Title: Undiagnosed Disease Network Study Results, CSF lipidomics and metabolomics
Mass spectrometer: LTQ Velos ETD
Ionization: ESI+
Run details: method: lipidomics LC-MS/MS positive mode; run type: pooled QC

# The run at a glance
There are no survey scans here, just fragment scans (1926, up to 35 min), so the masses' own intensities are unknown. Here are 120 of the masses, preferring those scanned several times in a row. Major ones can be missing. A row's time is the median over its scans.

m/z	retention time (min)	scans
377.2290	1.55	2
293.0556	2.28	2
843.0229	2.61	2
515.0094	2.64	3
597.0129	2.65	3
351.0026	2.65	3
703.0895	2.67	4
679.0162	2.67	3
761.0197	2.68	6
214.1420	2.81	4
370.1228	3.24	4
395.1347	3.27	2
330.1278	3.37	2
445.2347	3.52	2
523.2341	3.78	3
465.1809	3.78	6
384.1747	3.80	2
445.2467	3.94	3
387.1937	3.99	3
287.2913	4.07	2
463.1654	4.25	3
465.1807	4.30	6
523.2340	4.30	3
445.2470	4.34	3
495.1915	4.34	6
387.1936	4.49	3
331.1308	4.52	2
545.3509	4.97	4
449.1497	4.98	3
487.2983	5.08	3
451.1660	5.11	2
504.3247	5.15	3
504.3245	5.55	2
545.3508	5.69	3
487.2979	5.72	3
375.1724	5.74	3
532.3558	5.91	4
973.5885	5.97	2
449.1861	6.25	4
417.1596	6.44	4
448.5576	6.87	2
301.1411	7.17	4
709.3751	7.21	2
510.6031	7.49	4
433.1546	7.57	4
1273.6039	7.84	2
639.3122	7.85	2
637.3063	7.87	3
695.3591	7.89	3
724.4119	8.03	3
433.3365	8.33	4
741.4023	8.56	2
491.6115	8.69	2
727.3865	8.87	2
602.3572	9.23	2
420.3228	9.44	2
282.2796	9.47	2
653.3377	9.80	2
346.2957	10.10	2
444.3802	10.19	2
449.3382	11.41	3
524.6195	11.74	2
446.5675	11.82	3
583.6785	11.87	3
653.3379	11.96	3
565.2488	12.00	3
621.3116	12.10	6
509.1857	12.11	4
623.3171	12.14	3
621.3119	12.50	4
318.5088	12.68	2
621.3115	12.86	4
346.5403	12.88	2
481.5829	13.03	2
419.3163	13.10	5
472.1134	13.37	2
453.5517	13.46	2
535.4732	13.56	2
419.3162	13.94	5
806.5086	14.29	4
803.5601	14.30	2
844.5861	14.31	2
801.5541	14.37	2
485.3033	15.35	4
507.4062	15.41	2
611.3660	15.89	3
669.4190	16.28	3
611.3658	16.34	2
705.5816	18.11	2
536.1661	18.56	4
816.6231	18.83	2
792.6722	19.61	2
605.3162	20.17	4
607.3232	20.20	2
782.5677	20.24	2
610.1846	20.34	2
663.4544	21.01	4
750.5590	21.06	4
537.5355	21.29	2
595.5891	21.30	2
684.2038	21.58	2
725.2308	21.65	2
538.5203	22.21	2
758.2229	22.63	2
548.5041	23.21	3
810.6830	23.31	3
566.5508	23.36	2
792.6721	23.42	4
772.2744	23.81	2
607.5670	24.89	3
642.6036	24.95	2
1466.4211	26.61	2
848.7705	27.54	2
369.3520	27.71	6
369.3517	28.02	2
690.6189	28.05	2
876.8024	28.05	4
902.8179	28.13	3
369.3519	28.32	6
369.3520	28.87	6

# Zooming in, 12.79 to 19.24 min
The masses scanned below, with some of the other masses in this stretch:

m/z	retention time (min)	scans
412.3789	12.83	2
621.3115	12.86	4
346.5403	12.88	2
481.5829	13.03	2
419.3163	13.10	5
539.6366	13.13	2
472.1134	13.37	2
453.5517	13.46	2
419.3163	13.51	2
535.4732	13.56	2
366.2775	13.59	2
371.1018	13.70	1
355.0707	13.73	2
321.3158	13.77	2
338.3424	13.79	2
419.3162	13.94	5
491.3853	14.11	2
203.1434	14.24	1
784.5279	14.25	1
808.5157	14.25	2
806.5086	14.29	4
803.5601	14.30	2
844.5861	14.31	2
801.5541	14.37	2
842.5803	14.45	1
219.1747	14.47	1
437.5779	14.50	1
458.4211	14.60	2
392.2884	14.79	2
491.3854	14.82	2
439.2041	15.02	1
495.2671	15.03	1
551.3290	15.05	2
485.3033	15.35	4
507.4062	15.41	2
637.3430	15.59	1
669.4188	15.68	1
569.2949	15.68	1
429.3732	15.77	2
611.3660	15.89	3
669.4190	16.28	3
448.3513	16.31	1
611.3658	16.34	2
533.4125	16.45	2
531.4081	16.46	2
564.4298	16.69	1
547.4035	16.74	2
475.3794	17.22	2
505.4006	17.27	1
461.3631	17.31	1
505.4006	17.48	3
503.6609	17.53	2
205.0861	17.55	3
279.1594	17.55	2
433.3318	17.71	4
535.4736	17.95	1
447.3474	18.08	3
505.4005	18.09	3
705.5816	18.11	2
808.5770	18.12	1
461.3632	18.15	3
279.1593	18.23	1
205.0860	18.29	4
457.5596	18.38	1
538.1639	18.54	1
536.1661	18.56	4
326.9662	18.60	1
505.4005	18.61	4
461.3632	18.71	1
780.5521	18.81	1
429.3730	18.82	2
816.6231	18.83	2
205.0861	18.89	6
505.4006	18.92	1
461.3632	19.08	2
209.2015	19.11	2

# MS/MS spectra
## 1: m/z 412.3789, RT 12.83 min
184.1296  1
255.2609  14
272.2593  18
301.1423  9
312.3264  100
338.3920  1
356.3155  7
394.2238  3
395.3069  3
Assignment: Composition C25H50NO3+; not identified further. (p = 0.97).
Peaks:
356.3155 C21H42NO3+ (C4H8 lost)
312.3264 C20H42NO+
272.2593 C16H34NO2+
Possible structures for C25H49NO3 [M+H]+ (probability):
tert-butyl N-[(2S)-3-oxoicosan-2-yl]carbamate, CCCCCCCCCCCCCCCCCC(=O)C(C)NC(=O)OC(C)(C)C, p=12%
something else, p=88%

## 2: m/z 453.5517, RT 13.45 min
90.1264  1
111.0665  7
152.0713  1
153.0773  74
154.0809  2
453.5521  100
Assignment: Fragments with one fitting formula: 153.0773 C6H9N4O+, 111.0665 C4H7N4+.

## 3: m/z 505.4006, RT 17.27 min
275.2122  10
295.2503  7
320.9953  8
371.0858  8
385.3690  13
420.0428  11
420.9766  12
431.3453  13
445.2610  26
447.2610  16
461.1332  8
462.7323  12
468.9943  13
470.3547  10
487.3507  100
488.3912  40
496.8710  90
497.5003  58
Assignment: Best ion formula, uncertain: C30H53N2O4+. This scan alone may not settle the call. Much of the strong signal is not assigned to this ion.

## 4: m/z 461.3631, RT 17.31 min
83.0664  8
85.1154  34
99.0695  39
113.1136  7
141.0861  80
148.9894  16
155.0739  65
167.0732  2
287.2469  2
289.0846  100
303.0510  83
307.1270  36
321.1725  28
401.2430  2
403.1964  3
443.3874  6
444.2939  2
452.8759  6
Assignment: Composition C29H49O4+; not identified further. This scan alone may not settle the call. Much of the strong signal is not assigned to this ion.

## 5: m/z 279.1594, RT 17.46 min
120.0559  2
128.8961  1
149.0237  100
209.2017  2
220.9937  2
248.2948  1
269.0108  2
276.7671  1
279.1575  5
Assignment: C16H23O4+; most likely C16H22O4 as [M+H]+. No structure assigned. (p = 0.88).
Peaks:
279.1575 C16H23O4+ precursor
149.0237 C8H5O3+

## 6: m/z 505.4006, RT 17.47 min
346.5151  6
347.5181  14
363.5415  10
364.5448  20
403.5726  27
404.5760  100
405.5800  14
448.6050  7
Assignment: Best ion formula, uncertain: C30H53N2O4+. This scan alone may not settle the call.

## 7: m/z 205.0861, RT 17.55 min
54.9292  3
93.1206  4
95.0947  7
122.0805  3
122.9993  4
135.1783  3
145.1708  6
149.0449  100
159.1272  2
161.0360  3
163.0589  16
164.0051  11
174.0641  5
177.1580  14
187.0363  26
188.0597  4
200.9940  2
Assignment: Composition C12H13O3+; not identified further. This scan alone may not settle the call. Much of the strong signal is not assigned to this ion.

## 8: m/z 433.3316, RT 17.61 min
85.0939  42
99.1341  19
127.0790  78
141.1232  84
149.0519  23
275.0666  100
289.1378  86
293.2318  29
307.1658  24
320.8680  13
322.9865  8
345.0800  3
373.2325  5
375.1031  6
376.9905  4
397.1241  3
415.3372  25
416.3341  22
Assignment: Best ion formula, uncertain: C27H45O4+. This scan alone may not settle the call. Much of the strong signal is not assigned to this ion.

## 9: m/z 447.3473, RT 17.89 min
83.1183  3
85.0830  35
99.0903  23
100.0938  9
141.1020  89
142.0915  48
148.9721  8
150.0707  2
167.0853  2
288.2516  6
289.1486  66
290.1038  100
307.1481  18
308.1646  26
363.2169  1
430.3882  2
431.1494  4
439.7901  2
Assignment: Best ion formula, uncertain: C28H47O4+. This scan alone may not settle the call. Much of the strong signal is not assigned to this ion.

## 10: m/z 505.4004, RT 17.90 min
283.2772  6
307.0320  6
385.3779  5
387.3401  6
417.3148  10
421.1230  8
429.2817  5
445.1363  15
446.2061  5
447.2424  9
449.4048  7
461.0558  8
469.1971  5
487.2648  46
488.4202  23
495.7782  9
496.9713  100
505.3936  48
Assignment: Best ion formula, uncertain: C30H53N2O4+. This scan alone may not settle the call. Much of the strong signal is not assigned to this ion.

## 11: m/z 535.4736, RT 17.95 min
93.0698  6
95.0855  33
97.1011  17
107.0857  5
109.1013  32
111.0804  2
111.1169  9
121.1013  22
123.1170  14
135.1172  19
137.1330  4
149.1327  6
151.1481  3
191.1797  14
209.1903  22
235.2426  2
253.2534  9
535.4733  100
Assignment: Best ion formula, uncertain: C34H63O4+.
Peaks:
535.4733 C34H63O4+ precursor
253.2534 C17H33O+
235.2426 C17H31+
209.1903 C14H25O+
191.1797 C14H23+
151.1481 C11H19+
149.1327 C11H17+
137.1330 C10H17+
135.1172 C10H15+
123.1170 C9H15+
121.1013 C9H13+
111.1169 C8H15+
111.0804 C7H11O+
109.1013 C8H13+
107.0857 C8H11+
97.1011 C7H13+
95.0855 C7H11+
93.0698 C7H9+

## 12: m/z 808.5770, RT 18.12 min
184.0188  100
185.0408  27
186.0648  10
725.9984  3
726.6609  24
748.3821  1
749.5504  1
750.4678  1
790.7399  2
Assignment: Best ion formula, uncertain: C46H81NO8P+. The selected precursor is its M+2 isotope peak.

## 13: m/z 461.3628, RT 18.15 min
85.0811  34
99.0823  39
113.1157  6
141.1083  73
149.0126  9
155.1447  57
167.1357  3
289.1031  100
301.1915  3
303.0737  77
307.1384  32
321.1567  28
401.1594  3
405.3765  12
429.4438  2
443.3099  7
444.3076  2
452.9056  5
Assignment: Composition C29H49O4+; not identified further. This scan alone may not settle the call. Much of the strong signal is not assigned to this ion.

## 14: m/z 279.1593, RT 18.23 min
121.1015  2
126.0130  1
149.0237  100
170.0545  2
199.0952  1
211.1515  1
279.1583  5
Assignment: [M+H]+ of C16H22O4; a weak lead is Dibutyl phthalate, CCCCOC(=O)c1ccccc1C(=O)OCCCC or something close to it. (p = 0.52). Class: Benzene and substituted derivatives.
Peaks:
279.1583 C16H23O4+ precursor
149.0237 C8H5O3+

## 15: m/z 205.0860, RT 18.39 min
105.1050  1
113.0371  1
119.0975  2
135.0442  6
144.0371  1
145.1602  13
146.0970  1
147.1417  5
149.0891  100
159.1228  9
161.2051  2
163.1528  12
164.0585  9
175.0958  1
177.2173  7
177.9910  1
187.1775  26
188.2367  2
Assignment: Best ion formula, uncertain: C12H13O3+. This scan alone may not settle the call. Much of the strong signal is not assigned to this ion.

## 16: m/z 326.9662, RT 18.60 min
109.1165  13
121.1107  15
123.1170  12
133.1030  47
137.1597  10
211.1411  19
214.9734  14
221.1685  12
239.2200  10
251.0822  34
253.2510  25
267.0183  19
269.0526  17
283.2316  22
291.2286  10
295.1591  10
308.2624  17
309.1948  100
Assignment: Fragments with one fitting formula: 123.1170 C9H15+.

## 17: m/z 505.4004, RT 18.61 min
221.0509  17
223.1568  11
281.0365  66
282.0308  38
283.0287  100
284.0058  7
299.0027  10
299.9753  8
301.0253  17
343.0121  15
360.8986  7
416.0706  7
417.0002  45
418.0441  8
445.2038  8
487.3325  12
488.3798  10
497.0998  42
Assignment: Best ion formula, uncertain: C30H53N2O4+. This scan alone may not settle the call. Much of the strong signal is not assigned to this ion.

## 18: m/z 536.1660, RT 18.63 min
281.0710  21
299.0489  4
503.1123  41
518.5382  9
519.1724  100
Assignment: Likely siloxane background ion. This scan alone may not settle the call. (p = 0.93)

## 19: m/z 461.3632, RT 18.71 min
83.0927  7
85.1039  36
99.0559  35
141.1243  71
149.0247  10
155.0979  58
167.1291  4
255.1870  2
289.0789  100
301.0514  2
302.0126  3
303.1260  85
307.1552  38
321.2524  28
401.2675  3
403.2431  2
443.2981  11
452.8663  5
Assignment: Composition C29H49O4+; not identified further. This scan alone may not settle the call. Much of the strong signal is not assigned to this ion.

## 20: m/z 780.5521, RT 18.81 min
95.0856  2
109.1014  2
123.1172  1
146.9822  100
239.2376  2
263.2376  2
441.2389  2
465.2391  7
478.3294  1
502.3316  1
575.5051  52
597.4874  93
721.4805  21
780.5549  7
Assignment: C42H80NNaO8P+; most likely C42H80NO8P as [M+Na]+. No structure assigned. (p = 0.83).
Peaks:
780.5549 C42H80NNaO8P+ precursor
721.4805 C39H71NaO8P+ (C3H9N lost)
575.5051 C37H67O4+
465.2391 C23H39NaO6P+
146.9822 C2H5NaO4P+

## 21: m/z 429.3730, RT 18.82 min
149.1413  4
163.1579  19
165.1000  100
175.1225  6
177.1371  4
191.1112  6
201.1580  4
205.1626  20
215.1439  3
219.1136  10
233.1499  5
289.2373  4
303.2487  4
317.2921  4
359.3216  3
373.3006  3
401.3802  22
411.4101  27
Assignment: Composition C29H49O2+; not identified further. This scan alone may not settle the call. Much of the strong signal is not assigned to this ion.

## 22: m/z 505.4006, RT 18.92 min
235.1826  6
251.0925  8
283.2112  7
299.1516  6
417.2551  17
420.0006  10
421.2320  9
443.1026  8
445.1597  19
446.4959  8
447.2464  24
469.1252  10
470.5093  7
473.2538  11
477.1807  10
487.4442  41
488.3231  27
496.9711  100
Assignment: Best ion formula, uncertain: C30H53N2O4+. This scan alone may not settle the call. Much of the strong signal is not assigned to this ion.

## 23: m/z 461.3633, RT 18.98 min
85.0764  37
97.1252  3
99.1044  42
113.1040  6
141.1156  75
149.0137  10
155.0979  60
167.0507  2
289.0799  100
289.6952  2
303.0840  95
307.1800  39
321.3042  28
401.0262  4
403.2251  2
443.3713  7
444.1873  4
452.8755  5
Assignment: Composition C29H49O4+; not identified further. This scan alone may not settle the call. Much of the strong signal is not assigned to this ion.

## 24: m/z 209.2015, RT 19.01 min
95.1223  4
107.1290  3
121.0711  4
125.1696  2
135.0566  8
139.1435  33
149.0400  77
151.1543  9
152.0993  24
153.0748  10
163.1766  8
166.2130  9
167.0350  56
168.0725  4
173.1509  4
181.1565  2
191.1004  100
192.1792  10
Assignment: Composition C13H25N2+; not identified further. This scan alone may not settle the call. Much of the strong signal is not assigned to this ion.

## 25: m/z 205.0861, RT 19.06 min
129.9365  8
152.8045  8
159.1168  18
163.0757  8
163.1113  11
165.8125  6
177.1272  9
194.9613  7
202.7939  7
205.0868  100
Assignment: Best ion formula, uncertain: C12H13O3+. This scan alone may not settle the call.

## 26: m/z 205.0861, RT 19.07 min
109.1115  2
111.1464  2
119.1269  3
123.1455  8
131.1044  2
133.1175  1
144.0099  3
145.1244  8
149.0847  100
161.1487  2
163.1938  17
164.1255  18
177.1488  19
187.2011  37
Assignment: Best ion formula, uncertain: C12H13O3+. This scan alone may not settle the call. Much of the strong signal is not assigned to this ion.

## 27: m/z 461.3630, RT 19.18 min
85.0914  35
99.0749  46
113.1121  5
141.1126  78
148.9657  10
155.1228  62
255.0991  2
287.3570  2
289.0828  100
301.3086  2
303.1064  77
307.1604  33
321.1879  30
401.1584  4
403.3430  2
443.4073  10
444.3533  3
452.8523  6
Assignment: Best ion formula, uncertain: C29H49O4+. This scan alone may not settle the call. Much of the strong signal is not assigned to this ion.

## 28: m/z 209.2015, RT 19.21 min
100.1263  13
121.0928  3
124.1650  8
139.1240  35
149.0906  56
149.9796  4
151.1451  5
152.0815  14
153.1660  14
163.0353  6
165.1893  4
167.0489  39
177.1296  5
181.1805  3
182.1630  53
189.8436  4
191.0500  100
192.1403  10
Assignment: Composition C13H25N2+; not identified further. This scan alone may not settle the call. Much of the strong signal is not assigned to this ion.

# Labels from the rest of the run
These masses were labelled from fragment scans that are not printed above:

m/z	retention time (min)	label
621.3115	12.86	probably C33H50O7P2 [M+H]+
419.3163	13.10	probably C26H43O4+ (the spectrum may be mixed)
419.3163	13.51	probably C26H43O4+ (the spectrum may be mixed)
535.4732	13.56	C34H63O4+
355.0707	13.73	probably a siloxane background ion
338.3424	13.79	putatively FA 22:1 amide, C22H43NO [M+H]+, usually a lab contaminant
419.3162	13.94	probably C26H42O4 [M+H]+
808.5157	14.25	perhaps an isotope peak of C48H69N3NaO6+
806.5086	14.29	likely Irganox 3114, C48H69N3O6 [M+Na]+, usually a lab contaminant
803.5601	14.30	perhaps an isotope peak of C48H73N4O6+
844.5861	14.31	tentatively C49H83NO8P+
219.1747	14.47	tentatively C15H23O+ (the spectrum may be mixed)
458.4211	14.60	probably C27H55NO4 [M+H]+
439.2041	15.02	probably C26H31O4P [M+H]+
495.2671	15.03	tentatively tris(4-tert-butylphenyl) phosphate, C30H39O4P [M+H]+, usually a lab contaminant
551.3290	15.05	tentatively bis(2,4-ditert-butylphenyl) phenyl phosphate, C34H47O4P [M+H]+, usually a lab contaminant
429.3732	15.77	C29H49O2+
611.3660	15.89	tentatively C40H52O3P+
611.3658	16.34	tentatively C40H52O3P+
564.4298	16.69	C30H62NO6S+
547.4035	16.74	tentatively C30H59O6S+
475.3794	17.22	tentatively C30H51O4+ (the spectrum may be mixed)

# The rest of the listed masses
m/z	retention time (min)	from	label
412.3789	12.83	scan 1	C25H50NO3+
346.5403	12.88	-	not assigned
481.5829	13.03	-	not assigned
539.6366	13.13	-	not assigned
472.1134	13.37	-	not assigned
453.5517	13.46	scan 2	not assigned
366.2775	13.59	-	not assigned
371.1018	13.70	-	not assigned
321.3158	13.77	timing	probably [M+H-NH3]+ of the molecule that gives 338.3424 (putatively FA 22:1 amide), usually a lab contaminant
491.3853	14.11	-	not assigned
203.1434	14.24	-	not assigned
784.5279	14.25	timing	probably [M+H]+ of the molecule that gives 806.5086 (likely Irganox 3114), usually a lab contaminant
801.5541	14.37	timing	probably [M+NH4]+ of the molecule that gives 806.5086 (likely Irganox 3114), usually a lab contaminant
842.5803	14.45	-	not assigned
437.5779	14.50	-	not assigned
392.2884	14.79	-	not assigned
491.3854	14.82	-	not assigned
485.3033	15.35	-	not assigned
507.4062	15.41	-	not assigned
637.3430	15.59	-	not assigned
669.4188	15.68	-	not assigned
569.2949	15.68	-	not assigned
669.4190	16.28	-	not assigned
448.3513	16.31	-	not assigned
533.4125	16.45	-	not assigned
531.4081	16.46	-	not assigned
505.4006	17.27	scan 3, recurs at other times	tentatively C30H53N2O4+ (the spectrum may be mixed) (perhaps background, or a peak's tail)
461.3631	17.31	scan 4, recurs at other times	probably C29H49O4+ (the spectrum may be mixed) (perhaps background, or a peak's tail)
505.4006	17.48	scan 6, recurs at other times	tentatively C30H53N2O4+ (perhaps background, or a peak's tail)
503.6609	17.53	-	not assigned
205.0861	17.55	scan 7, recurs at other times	probably C12H13O3+ (the spectrum may be mixed) (perhaps background, or a peak's tail)
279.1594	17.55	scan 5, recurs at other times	probably C16H22O4 [M+H]+ (perhaps background, or a peak's tail)
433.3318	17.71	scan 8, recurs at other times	tentatively C27H45O4+ (the spectrum may be mixed) (perhaps background, or a peak's tail)
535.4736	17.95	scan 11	tentatively C34H63O4+
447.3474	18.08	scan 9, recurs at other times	tentatively C28H47O4+ (the spectrum may be mixed) (perhaps background, or a peak's tail)
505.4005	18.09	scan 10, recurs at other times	tentatively C30H53N2O4+ (the spectrum may be mixed) (perhaps background, or a peak's tail)
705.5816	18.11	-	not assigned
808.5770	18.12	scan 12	perhaps an isotope peak of C46H81NO8P+
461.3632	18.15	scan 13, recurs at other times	probably C29H49O4+ (the spectrum may be mixed) (perhaps background, or a peak's tail)
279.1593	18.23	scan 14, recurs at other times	tentatively Dibutyl phthalate or an isomer, C16H22O4 [M+H]+, usually a lab contaminant (perhaps background, or a peak's tail)
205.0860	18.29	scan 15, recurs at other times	tentatively C12H13O3+ (the spectrum may be mixed) (perhaps background, or a peak's tail)
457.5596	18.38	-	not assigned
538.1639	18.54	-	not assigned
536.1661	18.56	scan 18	probably a siloxane background ion
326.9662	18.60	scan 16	not assigned
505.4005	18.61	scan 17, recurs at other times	tentatively C30H53N2O4+ (the spectrum may be mixed) (perhaps background, or a peak's tail)
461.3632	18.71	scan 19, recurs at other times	probably C29H49O4+ (the spectrum may be mixed) (perhaps background, or a peak's tail)
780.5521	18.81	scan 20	probably C42H80NO8P [M+Na]+
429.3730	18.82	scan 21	probably C29H49O2+ (the spectrum may be mixed)
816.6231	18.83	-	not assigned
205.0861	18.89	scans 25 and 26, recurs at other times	tentatively C12H13O3+ (perhaps background, or a peak's tail)
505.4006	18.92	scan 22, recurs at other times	tentatively C30H53N2O4+ (the spectrum may be mixed) (perhaps background, or a peak's tail)
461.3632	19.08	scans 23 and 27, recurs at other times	probably C29H49O4+ (the spectrum may be mixed) (perhaps background, or a peak's tail)
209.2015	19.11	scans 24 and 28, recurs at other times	probably C13H25N2+ (the spectrum may be mixed) (perhaps background, or a peak's tail)

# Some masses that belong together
- At 13.79 min, 2 masses probably come from one molecule, putatively FA 22:1 amide (C22H43NO), usually a lab contaminant: 338.3424 [M+H]+ and 321.3158 [M+H-NH3]+.
- At 14.29 min, 3 masses probably come from one molecule, likely Irganox 3114 (C48H69N3O6), usually a lab contaminant: 806.5086 [M+Na]+, 784.5279 [M+H]+ and 801.5541 [M+NH4]+.